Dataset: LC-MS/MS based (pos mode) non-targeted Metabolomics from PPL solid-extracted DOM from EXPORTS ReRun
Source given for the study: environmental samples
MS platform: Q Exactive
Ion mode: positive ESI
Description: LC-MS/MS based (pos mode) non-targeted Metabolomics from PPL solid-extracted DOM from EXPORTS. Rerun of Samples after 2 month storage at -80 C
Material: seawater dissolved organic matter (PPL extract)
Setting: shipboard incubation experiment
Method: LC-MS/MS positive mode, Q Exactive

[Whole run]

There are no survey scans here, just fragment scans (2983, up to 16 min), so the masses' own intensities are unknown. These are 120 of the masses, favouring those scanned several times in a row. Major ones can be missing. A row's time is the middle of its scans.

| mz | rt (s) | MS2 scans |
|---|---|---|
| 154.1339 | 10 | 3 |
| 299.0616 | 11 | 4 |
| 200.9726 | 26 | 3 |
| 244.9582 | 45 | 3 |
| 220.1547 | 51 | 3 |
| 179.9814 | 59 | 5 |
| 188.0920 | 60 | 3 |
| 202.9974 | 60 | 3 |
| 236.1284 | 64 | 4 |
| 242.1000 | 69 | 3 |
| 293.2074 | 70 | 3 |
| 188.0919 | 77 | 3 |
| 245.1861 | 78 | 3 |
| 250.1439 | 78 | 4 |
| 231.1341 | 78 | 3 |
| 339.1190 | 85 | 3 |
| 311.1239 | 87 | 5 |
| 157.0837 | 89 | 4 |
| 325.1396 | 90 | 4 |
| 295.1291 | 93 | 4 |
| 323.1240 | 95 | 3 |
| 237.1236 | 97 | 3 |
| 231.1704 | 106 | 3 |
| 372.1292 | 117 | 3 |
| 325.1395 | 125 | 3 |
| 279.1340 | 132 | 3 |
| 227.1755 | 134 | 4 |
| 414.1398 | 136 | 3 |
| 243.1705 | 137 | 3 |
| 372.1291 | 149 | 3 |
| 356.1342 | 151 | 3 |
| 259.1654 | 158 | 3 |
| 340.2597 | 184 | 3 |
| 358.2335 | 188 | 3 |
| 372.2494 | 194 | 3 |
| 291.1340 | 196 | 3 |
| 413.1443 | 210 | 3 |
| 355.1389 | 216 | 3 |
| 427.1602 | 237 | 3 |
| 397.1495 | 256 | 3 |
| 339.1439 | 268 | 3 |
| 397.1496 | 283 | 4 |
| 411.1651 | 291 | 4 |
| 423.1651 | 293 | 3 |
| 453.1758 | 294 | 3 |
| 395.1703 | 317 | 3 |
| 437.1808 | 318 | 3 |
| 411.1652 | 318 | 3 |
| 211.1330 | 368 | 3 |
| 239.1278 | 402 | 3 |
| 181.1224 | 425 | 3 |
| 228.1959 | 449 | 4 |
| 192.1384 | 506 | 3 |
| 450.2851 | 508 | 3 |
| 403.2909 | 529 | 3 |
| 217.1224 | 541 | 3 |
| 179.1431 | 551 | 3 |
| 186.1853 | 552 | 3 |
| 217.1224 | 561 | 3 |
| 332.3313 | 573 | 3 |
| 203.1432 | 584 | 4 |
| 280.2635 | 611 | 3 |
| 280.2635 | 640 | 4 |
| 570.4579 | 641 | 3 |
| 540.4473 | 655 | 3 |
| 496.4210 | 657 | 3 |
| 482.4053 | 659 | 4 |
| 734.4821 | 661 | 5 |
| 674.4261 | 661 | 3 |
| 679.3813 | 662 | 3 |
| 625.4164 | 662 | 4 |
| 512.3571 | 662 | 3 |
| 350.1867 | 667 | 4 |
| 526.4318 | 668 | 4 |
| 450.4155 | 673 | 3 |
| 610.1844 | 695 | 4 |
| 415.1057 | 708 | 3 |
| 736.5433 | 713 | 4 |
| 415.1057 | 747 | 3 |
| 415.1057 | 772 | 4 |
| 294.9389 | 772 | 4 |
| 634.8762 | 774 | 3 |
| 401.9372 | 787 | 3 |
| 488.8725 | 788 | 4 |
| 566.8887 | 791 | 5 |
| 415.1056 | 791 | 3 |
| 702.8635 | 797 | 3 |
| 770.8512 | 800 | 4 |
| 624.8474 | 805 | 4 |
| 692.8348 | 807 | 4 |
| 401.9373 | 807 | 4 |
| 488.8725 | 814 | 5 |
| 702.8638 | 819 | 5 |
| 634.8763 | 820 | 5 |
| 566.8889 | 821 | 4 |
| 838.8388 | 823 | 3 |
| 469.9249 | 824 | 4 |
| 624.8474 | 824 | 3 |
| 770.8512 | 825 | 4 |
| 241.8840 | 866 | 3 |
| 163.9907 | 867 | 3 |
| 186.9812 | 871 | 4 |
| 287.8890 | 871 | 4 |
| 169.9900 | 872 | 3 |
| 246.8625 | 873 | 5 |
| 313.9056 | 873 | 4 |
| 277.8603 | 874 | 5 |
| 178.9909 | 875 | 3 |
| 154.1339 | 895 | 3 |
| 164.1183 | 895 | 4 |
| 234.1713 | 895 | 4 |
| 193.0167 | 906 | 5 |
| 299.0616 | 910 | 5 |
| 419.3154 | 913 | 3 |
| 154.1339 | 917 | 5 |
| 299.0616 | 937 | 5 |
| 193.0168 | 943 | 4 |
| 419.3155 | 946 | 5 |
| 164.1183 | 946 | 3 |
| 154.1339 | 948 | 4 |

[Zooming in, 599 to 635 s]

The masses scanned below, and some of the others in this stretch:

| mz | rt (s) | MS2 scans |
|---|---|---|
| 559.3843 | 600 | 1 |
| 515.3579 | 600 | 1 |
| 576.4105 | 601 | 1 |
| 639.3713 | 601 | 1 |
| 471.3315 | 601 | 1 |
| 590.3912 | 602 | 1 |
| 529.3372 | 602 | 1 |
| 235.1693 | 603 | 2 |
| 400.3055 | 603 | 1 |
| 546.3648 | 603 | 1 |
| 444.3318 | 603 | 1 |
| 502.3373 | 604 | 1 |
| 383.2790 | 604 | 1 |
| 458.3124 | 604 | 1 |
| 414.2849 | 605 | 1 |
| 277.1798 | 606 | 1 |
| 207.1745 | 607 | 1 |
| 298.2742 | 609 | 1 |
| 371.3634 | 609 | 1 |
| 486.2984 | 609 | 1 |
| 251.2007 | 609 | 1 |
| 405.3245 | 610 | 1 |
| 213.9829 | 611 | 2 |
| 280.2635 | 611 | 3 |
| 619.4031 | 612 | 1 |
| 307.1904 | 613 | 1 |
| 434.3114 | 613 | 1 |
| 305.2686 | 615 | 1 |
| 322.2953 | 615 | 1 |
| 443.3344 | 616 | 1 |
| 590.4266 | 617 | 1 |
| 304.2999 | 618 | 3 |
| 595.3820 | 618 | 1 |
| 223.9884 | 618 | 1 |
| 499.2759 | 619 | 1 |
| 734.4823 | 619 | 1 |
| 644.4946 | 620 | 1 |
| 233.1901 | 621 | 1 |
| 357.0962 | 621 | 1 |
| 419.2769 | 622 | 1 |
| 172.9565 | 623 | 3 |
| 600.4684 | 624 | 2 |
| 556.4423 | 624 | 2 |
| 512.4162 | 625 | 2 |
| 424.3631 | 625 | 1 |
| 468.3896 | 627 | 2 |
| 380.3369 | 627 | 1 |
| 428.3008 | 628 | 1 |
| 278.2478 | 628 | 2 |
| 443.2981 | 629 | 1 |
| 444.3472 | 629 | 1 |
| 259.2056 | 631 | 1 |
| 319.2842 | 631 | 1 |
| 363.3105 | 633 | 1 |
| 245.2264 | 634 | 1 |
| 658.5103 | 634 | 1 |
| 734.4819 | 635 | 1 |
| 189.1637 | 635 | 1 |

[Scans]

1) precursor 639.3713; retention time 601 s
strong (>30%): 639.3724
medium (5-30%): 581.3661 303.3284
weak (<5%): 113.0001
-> Likely formula C32H56O11 ([M+Na]+, ion C32H56NaO11+). This ion alone may not settle the call.
Peaks: 581.3661 C30H54NaO9+ (C2H2O2 lost); 639.3724 C32H56NaO11+ (precursor)

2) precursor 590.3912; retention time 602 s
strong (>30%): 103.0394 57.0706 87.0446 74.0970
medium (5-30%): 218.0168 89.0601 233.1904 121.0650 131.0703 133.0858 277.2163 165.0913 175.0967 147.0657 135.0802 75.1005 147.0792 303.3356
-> The ion is C30H56NO10+. Likely class: Benzene and substituted derivatives.
Peaks: 57.0706 C4H9+; 87.0446 C4H7O2+; 89.0601 C4H9O2+; 103.0394 C4H7O3+; 121.0650 C8H9O+; 131.0703 C6H11O3+; 133.0858 C6H13O3+; 135.0802 C9H11O+; 147.0657 C6H11O4+; 165.0913 C10H13O2+; 175.0967 C8H15O4+; 233.1904 C16H25O+; 277.2163 C18H29O2+

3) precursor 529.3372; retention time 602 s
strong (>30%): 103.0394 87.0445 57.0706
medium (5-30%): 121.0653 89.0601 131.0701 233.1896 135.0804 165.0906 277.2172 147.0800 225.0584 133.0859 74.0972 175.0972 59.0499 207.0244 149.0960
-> The ion is C28H49O9+.
Peaks: 57.0706 C4H9+; 59.0499 C3H7O+; 87.0445 C4H7O2+; 89.0601 C4H9O2+; 103.0394 C4H7O3+; 121.0653 C8H9O+; 131.0701 C6H11O3+; 133.0859 C6H13O3+; 135.0804 C9H11O+; 147.0800 C10H11O+; 149.0960 C10H13O+; 165.0906 C10H13O2+; 175.0972 C8H15O4+; 233.1896 C16H25O+; 277.2172 C18H29O2+

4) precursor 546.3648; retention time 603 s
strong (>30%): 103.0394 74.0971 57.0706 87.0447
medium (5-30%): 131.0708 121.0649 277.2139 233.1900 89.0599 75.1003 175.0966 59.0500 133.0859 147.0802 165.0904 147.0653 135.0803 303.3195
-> The ion is C28H52NO9+.
Peaks: 57.0706 C4H9+; 59.0500 C3H7O+; 87.0447 C4H7O2+; 89.0599 C4H9O2+; 103.0394 C4H7O3+; 121.0649 C8H9O+; 131.0708 C6H11O3+; 133.0859 C6H13O3+; 135.0803 C9H11O+; 147.0653 C6H11O4+; 147.0802 C10H11O+; 165.0904 C10H13O2+; 175.0966 C8H15O4+; 233.1900 C16H25O+

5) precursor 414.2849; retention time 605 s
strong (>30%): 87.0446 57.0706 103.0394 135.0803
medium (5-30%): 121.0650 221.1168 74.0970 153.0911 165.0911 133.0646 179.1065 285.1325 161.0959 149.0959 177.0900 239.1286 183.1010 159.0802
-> The ion is C22H40NO6+.
Peaks: 57.0706 C4H9+; 87.0446 C4H7O2+; 103.0394 C4H7O3+; 121.0650 C8H9O+; 133.0646 C9H9O+; 135.0803 C9H11O+; 149.0959 C10H13O+; 153.0911 C9H13O2+; 159.0802 C11H11O+; 161.0959 C11H13O+; 165.0911 C10H13O2+; 179.1065 C11H15O2+; 221.1168 C13H17O3+; 239.1286 C13H19O4+

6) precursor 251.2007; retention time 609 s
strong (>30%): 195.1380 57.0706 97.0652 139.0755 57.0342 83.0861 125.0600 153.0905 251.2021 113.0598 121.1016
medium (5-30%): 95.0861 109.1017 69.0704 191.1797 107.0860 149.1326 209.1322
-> The ion is C16H27O2+.
Peaks: 57.0342 C3H5O+; 57.0706 C4H9+; 69.0704 C5H9+; 83.0861 C6H11+; 95.0861 C7H11+; 97.0652 C6H9O+; 107.0860 C8H11+; 109.1017 C8H13+; 113.0598 C6H9O2+; 121.1016 C9H13+; 125.0600 C7H9O2+; 139.0755 C8H11O2+; 149.1326 C11H17+; 153.0905 C9H13O2+ (C7H14 lost); 191.1797 C14H23+ (C2H4O2 lost); 195.1380 C12H19O2+ (C4H8 lost); 251.2021 C16H27O2+ (precursor)

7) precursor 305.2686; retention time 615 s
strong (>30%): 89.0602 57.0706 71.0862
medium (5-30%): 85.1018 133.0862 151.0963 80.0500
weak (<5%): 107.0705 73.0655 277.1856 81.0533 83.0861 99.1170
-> Likely 2-[2-(2-undecoxyethoxy)ethoxy]ethanol, CCCCCCCCCCCOCCOCCOCCO or a close isomer (C17H36O4, [M+H]+). Likely class: Organooxygen compounds.
Peaks: 57.0706 C4H9+; 71.0862 C5H11+; 85.1018 C6H13+; 151.0963 C6H15O4+

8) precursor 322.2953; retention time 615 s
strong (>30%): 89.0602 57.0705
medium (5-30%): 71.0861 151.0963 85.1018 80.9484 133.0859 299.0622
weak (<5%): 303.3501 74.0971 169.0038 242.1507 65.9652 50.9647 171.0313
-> Comes out with scan 7, and together they fit one molecule, C17H36O4, as [M+H]+ there and [M+NH4]+ here. Likely 2-[2-(2-undecoxyethoxy)ethoxy]ethanol, CCCCCCCCCCCOCCOCCOCCO or a close isomer (C17H36O4, [M+NH4]+). Likely class: Organooxygen compounds.
Peaks: 57.0705 C4H9+; 71.0861 C5H11+; 85.1018 C6H13+; 151.0963 C6H15O4+

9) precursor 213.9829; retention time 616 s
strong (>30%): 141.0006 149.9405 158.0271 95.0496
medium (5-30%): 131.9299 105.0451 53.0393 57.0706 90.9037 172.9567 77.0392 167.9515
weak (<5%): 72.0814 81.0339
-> Likely inorganic or metal-containing ion. A better scan would help confirm this.

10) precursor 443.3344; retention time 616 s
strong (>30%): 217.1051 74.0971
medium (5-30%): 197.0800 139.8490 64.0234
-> Low-mass fragments fit 74.0971 C4H12N+. No confident formula. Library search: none.

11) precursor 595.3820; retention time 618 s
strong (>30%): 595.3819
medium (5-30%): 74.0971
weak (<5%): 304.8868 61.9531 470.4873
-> The ion is C31H56NaO9+. This ion alone may not settle the call.

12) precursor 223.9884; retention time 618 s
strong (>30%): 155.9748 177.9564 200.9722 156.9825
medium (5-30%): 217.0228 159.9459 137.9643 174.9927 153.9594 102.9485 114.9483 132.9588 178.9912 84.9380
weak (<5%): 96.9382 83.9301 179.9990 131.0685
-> Likely inorganic or metal-containing ion.

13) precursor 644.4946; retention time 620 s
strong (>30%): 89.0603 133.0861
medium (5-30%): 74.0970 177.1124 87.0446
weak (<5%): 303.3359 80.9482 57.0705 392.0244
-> [M+NH4]+ of C32H66O11; a weak lead is CCCCCCCCCCCCOCCOCCOCCOCCOCCOCCOCCOCCOCCOCCO or something close to it. Likely class: Organooxygen compounds.
Peaks: 87.0446 C4H7O2+; 89.0603 C4H9O2+; 133.0861 C6H13O3+; 177.1124 C8H17O4+

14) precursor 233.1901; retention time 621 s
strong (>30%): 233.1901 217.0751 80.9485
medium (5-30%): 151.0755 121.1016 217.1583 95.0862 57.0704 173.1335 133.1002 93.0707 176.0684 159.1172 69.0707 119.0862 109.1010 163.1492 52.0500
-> The ion is C16H25O+. A better scan would help confirm this.

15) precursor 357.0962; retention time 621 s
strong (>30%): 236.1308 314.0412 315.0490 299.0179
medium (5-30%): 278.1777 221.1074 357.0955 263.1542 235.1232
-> Tentative composition C19H22BrN2+.
Peaks: 221.1074 C15H13N2+; 235.1232 C16H15N2+; 236.1308 C16H16N2+•; 263.1542 C18H19N2+ (CH3Br lost); 278.1777 C19H22N2+•; 299.0179 C15H12BrN2+ (C4H10 lost); 314.0412 C16H15BrN2+•; 315.0490 C16H16BrN2+ (C3H6 lost); 357.0955 C19H22BrN2+ (precursor)

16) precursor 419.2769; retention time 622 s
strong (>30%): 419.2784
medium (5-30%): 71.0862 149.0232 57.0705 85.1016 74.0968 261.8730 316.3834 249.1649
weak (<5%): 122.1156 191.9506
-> Low-mass fragments fit 149.0232 C8H5O3+, 85.1016 C6H13+, 74.0968 C4H12N+. Often a marker: 149.0232 (phthalate); isomers are possible. No confident formula. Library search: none.

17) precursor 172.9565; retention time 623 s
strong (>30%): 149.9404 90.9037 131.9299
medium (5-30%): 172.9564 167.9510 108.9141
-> Likely inorganic or metal-containing ion.

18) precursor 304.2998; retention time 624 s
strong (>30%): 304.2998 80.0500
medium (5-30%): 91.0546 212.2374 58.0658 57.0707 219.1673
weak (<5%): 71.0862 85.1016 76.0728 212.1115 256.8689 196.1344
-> [M]+ of C21H38N; a weak lead is Benzododecinium, CCCCCCCCCCCC[N+](C)(C)Cc1ccccc1 or something close to it.
Peaks: 57.0707 C4H9+; 58.0658 C3H8N+; 71.0862 C5H11+; 80.0500 C5H6N+; 85.1016 C6H13+; 91.0546 C7H7+; 212.2374 C14H30N+ (C7H8 lost); 304.2998 C21H38N+ (precursor)

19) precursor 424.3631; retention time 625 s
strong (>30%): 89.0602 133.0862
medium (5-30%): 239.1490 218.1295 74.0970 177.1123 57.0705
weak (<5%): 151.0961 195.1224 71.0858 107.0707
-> Likely Laureth-5, CCCCCCCCCCCCOCCOCCOCCOCCOCCO or a close isomer (C22H46O6, [M+NH4]+). Likely class: Organooxygen compounds.
Peaks: 57.0705 C4H9+; 151.0961 C6H15O4+; 239.1490 C10H23O6+
Possible structures for C22H46O6 [M+NH4]+ (probability): Laureth-5, CCCCCCCCCCCCOCCOCCOCCOCCOCCO 48%; CCCCCCCCCCC(C)OCCOCCOCCOCCOCCO 17%; CCCCCCCCCC(CC)OCCOCCOCCOCCOCCO 9%; CCCCCCCC(CCCC)OCCOCCOCCOCCOCCO 4%; other 22%

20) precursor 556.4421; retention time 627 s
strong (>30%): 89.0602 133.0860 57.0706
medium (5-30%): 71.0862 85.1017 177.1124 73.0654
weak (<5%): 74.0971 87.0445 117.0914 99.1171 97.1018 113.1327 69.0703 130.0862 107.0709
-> Likely Octaethylene glycol monododecyl ether, CCCCCCCCCCCCOCCOCCOCCOCCOCCOCCOCCOCCO or a close isomer (C28H58O9, [M+NH4]+). Likely class: Organooxygen compounds.
Peaks: 57.0706 C4H9+; 71.0862 C5H11+; 73.0654 C4H9O+; 85.1017 C6H13+; 87.0445 C4H7O2+; 89.0602 C4H9O2+; 133.0860 C6H13O3+; 177.1124 C8H17O4+

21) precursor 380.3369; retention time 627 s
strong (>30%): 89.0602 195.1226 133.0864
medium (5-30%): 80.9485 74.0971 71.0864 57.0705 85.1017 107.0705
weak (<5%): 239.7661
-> Likely 3,6,9,12-Tetraoxatetracosan-1-ol, CCCCCCCCCCCCOCCOCCOCCOCCO or a close isomer (C20H42O5, [M+NH4]+). Likely class: Organooxygen compounds.
Peaks: 57.0705 C4H9+; 71.0864 C5H11+; 85.1017 C6H13+; 107.0705 C4H11O3+; 195.1226 C8H19O5+

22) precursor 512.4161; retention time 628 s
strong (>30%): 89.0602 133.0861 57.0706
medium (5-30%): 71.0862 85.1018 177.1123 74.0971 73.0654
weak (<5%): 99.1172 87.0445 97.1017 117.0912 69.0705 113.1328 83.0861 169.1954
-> [M+NH4]+ of C26H54O8; a weak lead is Dodecylheptaglycol, CCCCCCCCCCCCOCCOCCOCCOCCOCCOCCOCCO or something close to it. Likely class: Organooxygen compounds.
Peaks: 57.0706 C4H9+; 71.0862 C5H11+; 73.0654 C4H9O+; 85.1018 C6H13+; 89.0602 C4H9O2+; 99.1172 C7H15+; 133.0861 C6H13O3+; 177.1123 C8H17O4+

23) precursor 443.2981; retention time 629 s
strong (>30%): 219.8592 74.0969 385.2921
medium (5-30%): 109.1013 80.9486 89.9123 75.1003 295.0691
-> Low-mass fragments fit 109.1013 C8H13+, 74.0969 C4H12N+. No confident formula. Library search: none.

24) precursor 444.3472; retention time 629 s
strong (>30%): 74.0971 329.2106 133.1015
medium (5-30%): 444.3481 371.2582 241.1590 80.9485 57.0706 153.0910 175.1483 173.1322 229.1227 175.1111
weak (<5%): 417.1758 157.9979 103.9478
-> Likely formula C28H45NO3 ([M+H]+, ion C28H46NO3+).
Peaks: 57.0706 C4H9+; 74.0971 C4H12N+; 133.1015 C10H13+; 153.0910 C9H13O2+; 173.1322 C13H17+; 175.1483 C13H19+; 229.1227 C15H17O2+; 241.1590 C17H21O+; 371.2582 C24H35O3+ (C4H11N lost); 444.3481 C28H46NO3+ (precursor)
Possible structures for C28H45NO3 [M+H]+ (probability): CC(C)CNC(=O)CCC(C)C1CCC2C3C(=O)CC4CC(=O)CCC4(C)C3CCC12C (in silico) 15%; CC1CC2NC(=O)C=CC2(C)C2CCC3(C)C(C(C)CCC(=O)OC(C)(C)C)CCC3C12 3%; other 82%

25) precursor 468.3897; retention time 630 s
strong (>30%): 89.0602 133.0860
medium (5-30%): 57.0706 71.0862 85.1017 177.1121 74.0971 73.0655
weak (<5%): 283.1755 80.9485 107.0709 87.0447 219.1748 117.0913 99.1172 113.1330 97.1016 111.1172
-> [M+NH4]+ of C24H50O7; a weak lead is Hexaethylene glycol monododecyl ether, CCCCCCCCCCCCOCCOCCOCCOCCOCCOCCO or something close to it. Likely class: Organooxygen compounds.
Peaks: 57.0706 C4H9+; 71.0862 C5H11+; 73.0655 C4H9O+; 85.1017 C6H13+

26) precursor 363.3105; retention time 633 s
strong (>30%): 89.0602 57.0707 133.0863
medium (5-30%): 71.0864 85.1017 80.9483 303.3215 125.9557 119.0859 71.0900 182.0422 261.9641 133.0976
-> Likely 3,6,9,12-Tetraoxatetracosan-1-ol, CCCCCCCCCCCCOCCOCCOCCOCCO or a close isomer (C20H42O5, [M+H]+). Likely class: Organooxygen compounds.
Peaks: 57.0707 C4H9+; 71.0864 C5H11+; 85.1017 C6H13+; 119.0859 C9H11+

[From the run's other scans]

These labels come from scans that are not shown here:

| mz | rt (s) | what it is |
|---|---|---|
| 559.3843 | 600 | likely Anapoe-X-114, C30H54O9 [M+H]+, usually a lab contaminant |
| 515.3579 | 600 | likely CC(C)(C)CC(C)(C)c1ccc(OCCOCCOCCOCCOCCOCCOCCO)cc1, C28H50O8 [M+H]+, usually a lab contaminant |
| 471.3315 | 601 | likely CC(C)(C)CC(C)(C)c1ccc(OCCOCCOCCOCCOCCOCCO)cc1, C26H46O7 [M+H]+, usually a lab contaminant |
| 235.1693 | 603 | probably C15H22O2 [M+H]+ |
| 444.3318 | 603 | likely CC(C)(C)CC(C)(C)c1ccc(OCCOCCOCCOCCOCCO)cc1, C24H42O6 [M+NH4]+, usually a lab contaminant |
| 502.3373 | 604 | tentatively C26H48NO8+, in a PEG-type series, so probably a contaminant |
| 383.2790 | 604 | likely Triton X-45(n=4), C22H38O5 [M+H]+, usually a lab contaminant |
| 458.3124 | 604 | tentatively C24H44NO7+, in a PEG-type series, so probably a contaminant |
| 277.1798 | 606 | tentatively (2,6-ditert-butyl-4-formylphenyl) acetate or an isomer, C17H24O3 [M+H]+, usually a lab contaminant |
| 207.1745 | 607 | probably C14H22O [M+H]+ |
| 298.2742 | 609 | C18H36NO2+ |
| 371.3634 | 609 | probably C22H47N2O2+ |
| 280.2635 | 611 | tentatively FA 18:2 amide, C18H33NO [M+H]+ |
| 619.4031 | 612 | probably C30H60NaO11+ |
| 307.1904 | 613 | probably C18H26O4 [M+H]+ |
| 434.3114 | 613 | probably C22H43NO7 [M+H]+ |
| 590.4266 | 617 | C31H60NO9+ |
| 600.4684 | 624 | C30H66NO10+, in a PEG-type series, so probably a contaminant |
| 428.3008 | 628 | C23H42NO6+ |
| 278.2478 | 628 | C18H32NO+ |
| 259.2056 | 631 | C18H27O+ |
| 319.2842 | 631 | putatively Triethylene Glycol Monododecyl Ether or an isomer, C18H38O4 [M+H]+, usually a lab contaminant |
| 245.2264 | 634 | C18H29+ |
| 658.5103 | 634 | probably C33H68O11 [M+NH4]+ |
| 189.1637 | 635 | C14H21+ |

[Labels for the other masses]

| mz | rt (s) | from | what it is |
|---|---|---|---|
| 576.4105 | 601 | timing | probably [M+NH4]+ of the molecule that gives 559.3843 (likely Anapoe-X-114), usually a lab contaminant |
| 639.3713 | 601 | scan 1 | probably C32H56O11 [M+Na]+ |
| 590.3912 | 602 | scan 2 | C30H56NO10+, in a PEG-type series, so probably a contaminant |
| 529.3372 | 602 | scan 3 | C28H49O9+ |
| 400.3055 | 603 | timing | probably [M+NH4]+ of the molecule that gives 383.2790 (likely Triton X-45(n=4)), usually a lab contaminant |
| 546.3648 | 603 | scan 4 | C28H52NO9+, in a PEG-type series, so probably a contaminant |
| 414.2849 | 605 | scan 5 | C22H40NO6+, in a PEG-type series, so probably a contaminant |
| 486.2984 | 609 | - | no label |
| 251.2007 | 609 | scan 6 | C16H27O2+ |
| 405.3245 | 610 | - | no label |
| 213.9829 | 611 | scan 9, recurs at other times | probably an inorganic or metal-containing ion (perhaps background, or a peak's tail) |
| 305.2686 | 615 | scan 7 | likely 2-[2-(2-undecoxyethoxy)ethoxy]ethanol or an isomer, C17H36O4 [M+H]+, usually a lab contaminant |
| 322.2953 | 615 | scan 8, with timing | probably [M+NH4]+ of the molecule that gives 305.2686 (likely 2-[2-(2-undecoxyethoxy)ethoxy]ethanol or an isomer), usually a lab contaminant |
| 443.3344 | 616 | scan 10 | no label |
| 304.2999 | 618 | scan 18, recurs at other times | tentatively Benzododecinium or an isomer, C21H38N [M]+, usually a lab contaminant (perhaps background, or a peak's tail) |
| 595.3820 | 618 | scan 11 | probably C31H56NaO9+ |
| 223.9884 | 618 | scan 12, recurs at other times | probably an inorganic or metal-containing ion (perhaps background, or a peak's tail) |
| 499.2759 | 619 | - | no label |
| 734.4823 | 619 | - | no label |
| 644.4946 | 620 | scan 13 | tentatively CCCCCCCCCCCCOCCOCCOCCOCCOCCOCCOCCOCCOCCOCCO or an isomer, C32H66O11 [M+NH4]+, usually a lab contaminant |
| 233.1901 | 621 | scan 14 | probably C16H25O+ |
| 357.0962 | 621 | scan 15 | tentatively C19H22BrN2+ |
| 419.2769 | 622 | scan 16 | no label |
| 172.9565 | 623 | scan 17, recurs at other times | probably an inorganic or metal-containing ion (perhaps background, or a peak's tail) |
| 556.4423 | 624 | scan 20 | likely Octaethylene glycol monododecyl ether or an isomer, C28H58O9 [M+NH4]+, usually a lab contaminant |
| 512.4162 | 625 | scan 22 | tentatively Dodecylheptaglycol or an isomer, C26H54O8 [M+NH4]+, usually a lab contaminant |
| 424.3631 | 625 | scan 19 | likely Laureth-5 or an isomer, C22H46O6 [M+NH4]+, usually a lab contaminant |
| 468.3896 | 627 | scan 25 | tentatively Hexaethylene glycol monododecyl ether or an isomer, C24H50O7 [M+NH4]+, usually a lab contaminant |
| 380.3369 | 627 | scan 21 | likely 3,6,9,12-Tetraoxatetracosan-1-ol or an isomer, C20H42O5 [M+NH4]+, usually a lab contaminant |
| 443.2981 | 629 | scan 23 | no label |
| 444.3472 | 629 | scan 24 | probably C28H45NO3 [M+H]+ |
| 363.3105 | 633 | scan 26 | likely 3,6,9,12-Tetraoxatetracosan-1-ol or an isomer, C20H42O5 [M+H]+, usually a lab contaminant |
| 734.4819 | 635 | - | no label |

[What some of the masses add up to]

- At 600 s, 2 masses probably come from one molecule, likely Anapoe-X-114 (C30H54O9), usually a lab contaminant: 559.3843 [M+H]+ and 576.4105 [M+NH4]+.
- At 604 s, 2 masses probably come from one molecule, likely Triton X-45(n=4) (C22H38O5), usually a lab contaminant: 383.2790 [M+H]+ and 400.3055 [M+NH4]+.
- At 615 s, 2 masses probably come from one molecule, likely 2-[2-(2-undecoxyethoxy)ethoxy]ethanol or an isomer (C17H36O4), usually a lab contaminant: 305.2686 [M+H]+ and 322.2953 [M+NH4]+.